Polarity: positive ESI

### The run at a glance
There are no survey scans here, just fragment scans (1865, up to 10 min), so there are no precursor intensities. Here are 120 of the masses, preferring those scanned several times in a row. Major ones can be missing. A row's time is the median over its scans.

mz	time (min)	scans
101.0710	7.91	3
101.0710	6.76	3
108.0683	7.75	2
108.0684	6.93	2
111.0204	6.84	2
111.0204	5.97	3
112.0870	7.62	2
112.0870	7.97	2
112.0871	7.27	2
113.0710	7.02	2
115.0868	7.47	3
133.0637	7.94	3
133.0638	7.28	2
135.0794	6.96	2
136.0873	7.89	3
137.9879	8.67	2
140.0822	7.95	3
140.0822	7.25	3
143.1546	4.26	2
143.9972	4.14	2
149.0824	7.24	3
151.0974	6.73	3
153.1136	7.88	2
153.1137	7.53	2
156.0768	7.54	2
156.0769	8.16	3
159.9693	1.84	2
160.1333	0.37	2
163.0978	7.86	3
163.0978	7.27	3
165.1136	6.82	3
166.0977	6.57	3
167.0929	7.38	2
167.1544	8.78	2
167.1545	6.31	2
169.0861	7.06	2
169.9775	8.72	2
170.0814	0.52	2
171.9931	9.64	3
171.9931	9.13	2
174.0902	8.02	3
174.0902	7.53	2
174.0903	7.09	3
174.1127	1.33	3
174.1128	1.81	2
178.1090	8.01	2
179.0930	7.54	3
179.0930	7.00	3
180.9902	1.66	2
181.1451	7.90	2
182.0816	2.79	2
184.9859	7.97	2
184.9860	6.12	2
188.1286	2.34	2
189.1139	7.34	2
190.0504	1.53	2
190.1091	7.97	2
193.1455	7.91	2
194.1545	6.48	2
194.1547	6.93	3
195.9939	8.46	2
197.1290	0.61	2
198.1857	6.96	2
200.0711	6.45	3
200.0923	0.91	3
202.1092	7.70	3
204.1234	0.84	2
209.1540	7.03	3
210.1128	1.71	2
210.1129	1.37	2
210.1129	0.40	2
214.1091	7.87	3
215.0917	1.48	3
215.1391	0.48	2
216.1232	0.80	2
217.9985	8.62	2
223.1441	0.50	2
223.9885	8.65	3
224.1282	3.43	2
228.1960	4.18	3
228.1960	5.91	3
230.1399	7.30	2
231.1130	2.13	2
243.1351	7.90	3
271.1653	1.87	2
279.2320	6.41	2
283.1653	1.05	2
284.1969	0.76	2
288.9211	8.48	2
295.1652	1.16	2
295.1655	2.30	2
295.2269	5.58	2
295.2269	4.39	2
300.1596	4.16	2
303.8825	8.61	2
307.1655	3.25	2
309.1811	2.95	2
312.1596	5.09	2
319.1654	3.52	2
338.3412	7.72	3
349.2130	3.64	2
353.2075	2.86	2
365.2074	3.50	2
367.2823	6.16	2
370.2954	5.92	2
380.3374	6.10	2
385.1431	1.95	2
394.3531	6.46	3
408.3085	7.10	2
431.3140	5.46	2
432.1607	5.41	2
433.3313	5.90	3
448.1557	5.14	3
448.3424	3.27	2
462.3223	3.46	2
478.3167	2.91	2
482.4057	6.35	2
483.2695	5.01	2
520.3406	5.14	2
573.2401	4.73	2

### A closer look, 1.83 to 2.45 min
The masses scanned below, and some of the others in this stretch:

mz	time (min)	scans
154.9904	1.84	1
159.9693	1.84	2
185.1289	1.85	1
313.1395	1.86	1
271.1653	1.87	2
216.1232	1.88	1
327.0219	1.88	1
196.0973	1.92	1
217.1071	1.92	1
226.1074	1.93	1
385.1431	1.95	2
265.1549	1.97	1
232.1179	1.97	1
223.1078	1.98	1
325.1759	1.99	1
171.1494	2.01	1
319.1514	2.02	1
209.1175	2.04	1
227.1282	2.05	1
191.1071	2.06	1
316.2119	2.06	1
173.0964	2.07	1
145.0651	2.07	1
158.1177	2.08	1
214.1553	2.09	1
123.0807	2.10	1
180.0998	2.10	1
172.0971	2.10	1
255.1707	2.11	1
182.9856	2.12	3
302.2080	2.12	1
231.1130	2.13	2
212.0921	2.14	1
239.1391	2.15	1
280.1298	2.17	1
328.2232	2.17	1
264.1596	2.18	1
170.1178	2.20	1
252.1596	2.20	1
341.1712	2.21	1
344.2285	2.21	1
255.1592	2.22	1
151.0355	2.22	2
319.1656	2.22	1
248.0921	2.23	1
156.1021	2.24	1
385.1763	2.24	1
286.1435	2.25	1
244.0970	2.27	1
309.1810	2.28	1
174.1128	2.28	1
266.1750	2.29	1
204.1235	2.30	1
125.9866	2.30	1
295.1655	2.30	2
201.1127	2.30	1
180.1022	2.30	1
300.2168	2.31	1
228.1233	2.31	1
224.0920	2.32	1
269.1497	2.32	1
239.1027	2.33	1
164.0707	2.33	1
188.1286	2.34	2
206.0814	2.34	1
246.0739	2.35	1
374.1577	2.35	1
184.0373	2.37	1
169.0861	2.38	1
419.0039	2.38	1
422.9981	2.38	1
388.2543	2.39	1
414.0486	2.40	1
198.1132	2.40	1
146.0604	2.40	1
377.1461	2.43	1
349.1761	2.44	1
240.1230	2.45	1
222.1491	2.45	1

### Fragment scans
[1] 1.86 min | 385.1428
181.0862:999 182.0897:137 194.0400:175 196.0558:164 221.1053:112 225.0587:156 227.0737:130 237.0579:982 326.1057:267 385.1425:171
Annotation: Tentative composition C17H25N2O6S+.

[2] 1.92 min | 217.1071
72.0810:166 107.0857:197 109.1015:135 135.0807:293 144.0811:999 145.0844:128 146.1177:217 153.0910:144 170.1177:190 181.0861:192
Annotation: Losses from the precursor: 2 H2O to 181.0861, CH2O2 + H2O to 153.0910. Fragment formulas: 181.0861 C10H13O3+, 135.0807 C9H11O+, 107.0857 C8H11+. Ion C10H17O5+, likely [M+H]+ of C10H16O5; structure open. Much of the strong signal is not assigned to this ion.

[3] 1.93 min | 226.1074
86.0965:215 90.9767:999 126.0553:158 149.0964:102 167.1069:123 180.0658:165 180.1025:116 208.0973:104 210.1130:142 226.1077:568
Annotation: Losses from the precursor: H2O to 208.0973, CH2O2 to 180.1025, C2H6O to 180.0658. Fragments: 208.0973 C11H14NO3+, 180.1025 C10H14NO2+, 180.0658 C9H10NO3+, 167.1069 C10H15O2+, 126.0553 C6H8NO2+, 86.0965 C5H12N+. Tentative composition C11H16NO4+.

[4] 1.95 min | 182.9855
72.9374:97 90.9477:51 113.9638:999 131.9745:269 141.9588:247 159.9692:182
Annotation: Likely inorganic or metal-containing ion.

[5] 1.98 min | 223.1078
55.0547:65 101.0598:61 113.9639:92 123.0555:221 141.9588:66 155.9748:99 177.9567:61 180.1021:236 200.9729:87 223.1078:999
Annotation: Losses from the precursor: HNCO to 180.1021. Ion C11H15N2O3+, likely [M]+ of C11H15N2O3; structure open.
Ranked candidates for C11H15N2O3 [M]+: 5-(3-carbamoylpyridin-1-ium-1-yl)pentanoic acid, NC(=O)c1ccc[n+](CCCCC(=O)O)c1: 0.51; 5-(4-carbamoylpyridin-1-ium-1-yl)pentanoic acid, NC(=O)c1cc[n+](CCCCC(=O)O)cc1: 0.06; other: 0.43

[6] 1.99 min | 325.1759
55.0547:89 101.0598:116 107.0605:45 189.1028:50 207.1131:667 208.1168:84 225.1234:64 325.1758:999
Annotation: Tentative composition C16H25N2O5+. A better scan would help confirm this.

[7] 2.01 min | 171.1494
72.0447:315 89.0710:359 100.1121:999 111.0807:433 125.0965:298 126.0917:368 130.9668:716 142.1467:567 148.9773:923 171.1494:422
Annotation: Losses from the precursor: C2H7N to 126.0917. Tentative composition C9H19N2O+.

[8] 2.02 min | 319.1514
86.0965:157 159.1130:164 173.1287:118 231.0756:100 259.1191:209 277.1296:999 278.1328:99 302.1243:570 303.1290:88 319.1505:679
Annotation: Losses from the precursor: NH3 to 302.1243. Tentative composition C14H19N6O3+. A better scan would help confirm this.

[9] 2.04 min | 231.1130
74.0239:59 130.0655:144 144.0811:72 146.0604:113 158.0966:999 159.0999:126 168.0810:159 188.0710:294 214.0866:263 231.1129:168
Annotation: Putatively Tetrahydroharman-3-carboxylic acid (C13H14N2O2, [M+H]+): CC1NC(C(=O)O)Cc2c1[nH]c1ccccc21

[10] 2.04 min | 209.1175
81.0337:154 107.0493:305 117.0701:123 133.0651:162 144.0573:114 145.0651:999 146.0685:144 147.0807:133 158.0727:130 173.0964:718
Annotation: Composition C12H17O3+; not identified further.

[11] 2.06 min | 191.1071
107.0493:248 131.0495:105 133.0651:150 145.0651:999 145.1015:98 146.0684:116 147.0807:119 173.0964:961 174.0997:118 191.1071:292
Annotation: Composition C12H15O2+; not identified further.

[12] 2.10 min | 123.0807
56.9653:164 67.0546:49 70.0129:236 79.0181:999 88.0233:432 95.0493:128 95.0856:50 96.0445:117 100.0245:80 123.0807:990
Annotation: Fragment formulas: 95.0493 C6H7O+, 79.0181 C5H3O+. Ion C8H11O+, likely [M+H]+ of C8H10O; structure open.

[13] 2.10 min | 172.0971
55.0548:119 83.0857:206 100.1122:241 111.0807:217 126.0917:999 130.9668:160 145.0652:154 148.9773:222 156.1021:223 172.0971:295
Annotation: Composition C8H14NO3+; not identified further.

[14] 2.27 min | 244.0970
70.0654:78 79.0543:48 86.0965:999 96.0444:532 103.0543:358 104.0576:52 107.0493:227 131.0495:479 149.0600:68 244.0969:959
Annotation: Tentative composition C14H14NO3+.
Ranked candidates for C14H14NO3 [M]+: 2-(3-hydroxypyridin-1-ium-1-yl)-3-phenylpropanoate, O=C(O)C(Cc1ccccc1)[n+]1cccc(O)c1: 0.46; other: 0.54

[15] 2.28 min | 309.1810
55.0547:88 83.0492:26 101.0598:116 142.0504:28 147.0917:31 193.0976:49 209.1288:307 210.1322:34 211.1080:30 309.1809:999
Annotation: Tentative composition C16H25N2O4+.

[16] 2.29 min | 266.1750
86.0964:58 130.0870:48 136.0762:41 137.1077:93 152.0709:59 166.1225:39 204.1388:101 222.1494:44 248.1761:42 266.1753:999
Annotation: Tentative composition C15H24NO3+.

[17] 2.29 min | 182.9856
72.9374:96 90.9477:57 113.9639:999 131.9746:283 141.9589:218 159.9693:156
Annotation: Likely inorganic or metal-containing ion.

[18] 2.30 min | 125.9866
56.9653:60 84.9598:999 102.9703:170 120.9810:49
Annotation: Probably not a sample metabolite as such: calcium adduct ion, CaC3H4NO2+.

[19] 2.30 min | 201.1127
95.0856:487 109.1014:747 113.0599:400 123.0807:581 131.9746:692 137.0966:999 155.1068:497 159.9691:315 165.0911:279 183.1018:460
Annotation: Losses from the precursor: H2O to 183.1018, 2 H2O to 165.0911, CH2O2 to 155.1068, CH2O2 + H2O to 137.0966. Small ions: 155.1068 C9H15O2+, 137.0966 C9H13O+, 123.0807 C8H11O+, 109.1014 C8H13+, 95.0856 C7H11+. No confident formula. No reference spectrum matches.

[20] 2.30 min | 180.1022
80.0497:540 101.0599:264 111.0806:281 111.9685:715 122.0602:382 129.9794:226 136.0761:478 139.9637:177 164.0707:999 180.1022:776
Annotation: Ion C10H14NO2+, likely [M]+ of C10H14NO2; structure open.
Ranked candidates for C10H14NO2 [M]+: carboxybutylpyridinium, O=C(O)CCCC[n+]1ccccc1: 0.43; other: 0.57

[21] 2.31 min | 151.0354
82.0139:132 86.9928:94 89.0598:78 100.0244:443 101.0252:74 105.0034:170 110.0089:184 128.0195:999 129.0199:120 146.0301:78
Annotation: Probably not a sample metabolite as such: magnesium adduct ion, MgC5H7N2O2+.

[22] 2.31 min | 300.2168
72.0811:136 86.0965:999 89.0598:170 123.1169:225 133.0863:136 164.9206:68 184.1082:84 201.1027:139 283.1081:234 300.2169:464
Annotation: Assigned product ions: 123.1169 C9H15+, 86.0965 C5H12N+. Tentative composition C16H30NO4+.

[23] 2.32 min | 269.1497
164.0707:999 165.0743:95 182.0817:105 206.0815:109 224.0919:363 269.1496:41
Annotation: Fragment formulas: 224.0919 C11H14NO4+, 206.0815 C11H12NO3+, 164.0707 C9H10NO2+. Ion C13H21N2O4+, likely [M+NH4]+ of C13H17NO4; structure open.

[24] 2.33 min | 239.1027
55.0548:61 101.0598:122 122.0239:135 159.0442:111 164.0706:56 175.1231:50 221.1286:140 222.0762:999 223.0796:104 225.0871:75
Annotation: Composition C11H15N2O4+; not identified further.

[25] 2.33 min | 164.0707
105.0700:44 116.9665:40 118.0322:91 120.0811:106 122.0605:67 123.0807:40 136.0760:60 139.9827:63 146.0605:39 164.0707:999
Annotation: Losses from the precursor: H2O to 146.0605, CO to 136.0760, C2H2O to 122.0605, CO2 to 120.0811. Composition C9H10NO2+; not identified further. May be an in-source fragment.

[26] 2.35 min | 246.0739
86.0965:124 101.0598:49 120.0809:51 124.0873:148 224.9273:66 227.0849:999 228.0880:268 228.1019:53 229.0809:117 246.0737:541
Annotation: Composition C11H13NNaO4+; not identified further. Another ion of the same compound would help confirm this. Much of the strong signal is not assigned to this ion.

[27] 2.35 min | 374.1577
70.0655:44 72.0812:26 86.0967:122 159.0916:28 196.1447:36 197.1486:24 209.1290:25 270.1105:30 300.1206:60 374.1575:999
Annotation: Ion C18H25NNaO6+, likely [M+Na]+ of C18H25NO6; structure open. Likely class: Phenols. Another ion of the same compound would help confirm this.

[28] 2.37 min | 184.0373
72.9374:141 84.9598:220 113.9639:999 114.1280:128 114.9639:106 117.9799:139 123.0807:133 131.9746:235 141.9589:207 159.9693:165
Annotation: Likely inorganic or metal-containing ion.

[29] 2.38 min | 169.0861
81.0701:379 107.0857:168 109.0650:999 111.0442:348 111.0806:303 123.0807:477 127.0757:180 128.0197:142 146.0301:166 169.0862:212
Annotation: Assigned product ions: 123.0807 C8H11O+, 109.0650 C7H9O+, 81.0701 C6H9+. Ion C9H13O3+, likely [M+H]+ of C9H12O3; structure open.
Ranked candidates for C9H12O3 [M+H]+: 3-methyl-2-(3-oxobutyl)-2H-furan-5-one, CC(=O)CCC1OC(=O)C=C1C: 0.13; 3,5-dimethyl-5-(2-oxopropyl)furan-2-one, CC(=O)CC1(C)C=C(C)C(=O)O1: 0.05; CC(=O)CCC1=C(C)COC1=O (in silico): 0.04; other: 0.78

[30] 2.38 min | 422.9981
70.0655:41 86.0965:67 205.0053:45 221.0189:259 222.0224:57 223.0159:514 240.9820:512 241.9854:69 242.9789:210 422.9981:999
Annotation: Small ions: 86.0965 C5H12N+, 70.0655 C4H8N+. No confident formula. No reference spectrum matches.

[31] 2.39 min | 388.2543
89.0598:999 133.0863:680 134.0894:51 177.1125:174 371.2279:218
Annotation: [M+NH4]+ of C16H34O9: Octaethylene glycol, OCCOCCOCCOCCOCCOCCOCCOCCO.
Ranked candidates for C16H34O9 [M+NH4]+: Octaethylene glycol, OCCOCCOCCOCCOCCOCCOCCOCCO: 0.90; other: 0.10

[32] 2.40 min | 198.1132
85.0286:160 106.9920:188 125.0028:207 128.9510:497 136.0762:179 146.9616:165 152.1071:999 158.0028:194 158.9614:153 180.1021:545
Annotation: Losses from the precursor: H2O to 180.1021, CH2O2 to 152.1071. Assigned product ions: 180.1021 C10H14NO2+, 152.1071 C9H14NO+, 136.0762 C8H10NO+. Ion C10H16NO3+, likely [M+H]+ of C10H15NO3; structure open.

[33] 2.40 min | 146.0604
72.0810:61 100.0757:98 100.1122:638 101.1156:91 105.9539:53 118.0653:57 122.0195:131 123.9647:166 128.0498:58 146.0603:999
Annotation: Composition C9H8NO+; not identified further. A better scan would help confirm this.

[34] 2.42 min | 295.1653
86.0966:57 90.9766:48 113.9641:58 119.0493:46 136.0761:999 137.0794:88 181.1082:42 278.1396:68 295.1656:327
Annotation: Fragment formulas: 278.1396 C15H20NO4+, 136.0761 C8H10NO+, 119.0493 C8H7O+, 86.0966 C5H12N+. [M+H]+ of C15H22N2O4: H-Tyr-Leu-OH, CC(C)CC(NC(=O)C(N)Cc1ccc(O)cc1)C(=O)O, or an isomer much like it. Likely class: Carboxylic acids and derivatives.
Ranked candidates for C15H22N2O4 [M+H]+: H-Tyr-Leu-OH, CC(C)CC(NC(=O)C(N)Cc1ccc(O)cc1)C(=O)O: 0.19; H-Tyr-Ile-OH, CCC(C)C(NC(=O)C(N)Cc1ccc(O)cc1)C(=O)O: 0.09; other: 0.72

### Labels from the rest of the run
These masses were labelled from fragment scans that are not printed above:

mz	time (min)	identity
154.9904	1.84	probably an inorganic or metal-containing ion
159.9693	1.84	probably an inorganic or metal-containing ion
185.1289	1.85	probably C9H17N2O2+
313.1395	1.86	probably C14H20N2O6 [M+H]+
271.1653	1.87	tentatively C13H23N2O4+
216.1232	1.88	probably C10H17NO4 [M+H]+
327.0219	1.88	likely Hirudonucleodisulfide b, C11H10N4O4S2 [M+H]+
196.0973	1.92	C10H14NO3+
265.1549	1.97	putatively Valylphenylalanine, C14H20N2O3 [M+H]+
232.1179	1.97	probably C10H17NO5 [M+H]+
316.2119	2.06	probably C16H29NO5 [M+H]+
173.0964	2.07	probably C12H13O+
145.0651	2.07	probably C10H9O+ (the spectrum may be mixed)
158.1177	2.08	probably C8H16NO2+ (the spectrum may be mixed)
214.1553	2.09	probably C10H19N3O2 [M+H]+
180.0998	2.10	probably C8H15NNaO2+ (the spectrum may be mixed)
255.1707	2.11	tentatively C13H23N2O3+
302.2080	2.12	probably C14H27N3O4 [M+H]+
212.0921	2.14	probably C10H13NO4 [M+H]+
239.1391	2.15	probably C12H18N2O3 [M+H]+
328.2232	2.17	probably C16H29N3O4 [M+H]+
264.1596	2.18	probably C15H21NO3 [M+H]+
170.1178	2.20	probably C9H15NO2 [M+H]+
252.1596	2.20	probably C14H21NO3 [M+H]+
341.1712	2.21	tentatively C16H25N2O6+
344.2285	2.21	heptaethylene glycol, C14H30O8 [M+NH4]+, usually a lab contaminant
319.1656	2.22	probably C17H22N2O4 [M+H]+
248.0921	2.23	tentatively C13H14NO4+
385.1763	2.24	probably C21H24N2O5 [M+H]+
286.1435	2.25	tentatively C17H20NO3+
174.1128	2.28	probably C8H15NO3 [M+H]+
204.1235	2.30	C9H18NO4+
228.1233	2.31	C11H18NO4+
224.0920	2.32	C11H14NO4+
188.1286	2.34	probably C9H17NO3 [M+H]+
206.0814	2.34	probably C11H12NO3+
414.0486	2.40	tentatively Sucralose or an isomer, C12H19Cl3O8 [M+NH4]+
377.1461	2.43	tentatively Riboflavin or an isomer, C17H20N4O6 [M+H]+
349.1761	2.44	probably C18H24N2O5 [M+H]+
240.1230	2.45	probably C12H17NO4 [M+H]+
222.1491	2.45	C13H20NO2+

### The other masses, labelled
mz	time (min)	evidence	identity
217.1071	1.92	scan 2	probably C10H16O5 [M+H]+ (the spectrum may be mixed)
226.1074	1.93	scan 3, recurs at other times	tentatively C11H16NO4+ (perhaps background, or a peak's tail)
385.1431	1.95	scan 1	tentatively C17H25N2O6S+
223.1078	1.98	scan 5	probably C11H15N2O3 [M]+
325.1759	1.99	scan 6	tentatively C16H25N2O5+
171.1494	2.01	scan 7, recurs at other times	tentatively C9H19N2O+ (perhaps background, or a peak's tail)
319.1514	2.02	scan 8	tentatively C14H19N6O3+
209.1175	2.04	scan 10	C12H17O3+
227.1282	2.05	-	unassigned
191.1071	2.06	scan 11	C12H15O2+
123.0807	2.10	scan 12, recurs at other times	probably C8H10O [M+H]+ (perhaps background, or a peak's tail)
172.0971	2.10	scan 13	C8H14NO3+
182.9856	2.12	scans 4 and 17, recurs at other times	probably an inorganic or metal-containing ion (perhaps background, or a peak's tail)
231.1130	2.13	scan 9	putatively Tetrahydroharman-3-carboxylic acid, C13H14N2O2 [M+H]+
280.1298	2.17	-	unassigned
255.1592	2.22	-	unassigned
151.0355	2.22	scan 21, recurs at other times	probably a magnesium adduct ion (perhaps background, or a peak's tail)
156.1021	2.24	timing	probably [M+H-H2O]+ of the molecule that gives 174.1128 (C8H15NO3)
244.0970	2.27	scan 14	tentatively C14H14NO3+
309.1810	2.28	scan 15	tentatively C16H25N2O4+
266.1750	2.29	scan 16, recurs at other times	tentatively C15H24NO3+ (perhaps background, or a peak's tail)
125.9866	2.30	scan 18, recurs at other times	probably a calcium adduct ion (perhaps background, or a peak's tail)
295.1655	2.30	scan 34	H-Tyr-Leu-OH or an isomer, C15H22N2O4 [M+H]+
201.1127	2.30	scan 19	unassigned
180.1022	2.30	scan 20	probably C10H14NO2 [M]+
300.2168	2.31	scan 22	tentatively C16H30NO4+
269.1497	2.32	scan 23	probably C13H17NO4 [M+NH4]+
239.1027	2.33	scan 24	C11H15N2O4+
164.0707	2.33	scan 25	probably C9H10NO2+
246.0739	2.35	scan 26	probably C11H13NNaO4+ (the spectrum may be mixed)
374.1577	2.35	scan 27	probably C18H25NO6 [M+Na]+
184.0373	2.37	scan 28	probably an inorganic or metal-containing ion
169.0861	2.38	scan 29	probably C9H12O3 [M+H]+
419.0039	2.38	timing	probably [M+Na]+ of the molecule that gives 414.0486 (tentatively Sucralose or an isomer)
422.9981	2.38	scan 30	unassigned
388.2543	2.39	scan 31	Octaethylene glycol, C16H34O9 [M+NH4]+, usually a lab contaminant
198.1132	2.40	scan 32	probably C10H15NO3 [M+H]+
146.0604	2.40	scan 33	probably C9H8NO+

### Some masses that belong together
- At 2.28 min, 2 masses probably come from one molecule, C8H15NO3: 174.1128 [M+H]+ and 156.1021 [M+H-H2O]+.
- At 2.40 min, 2 masses probably come from one molecule, tentatively Sucralose or an isomer (C12H19Cl3O8): 414.0486 [M+NH4]+ and 419.0039 [M+Na]+.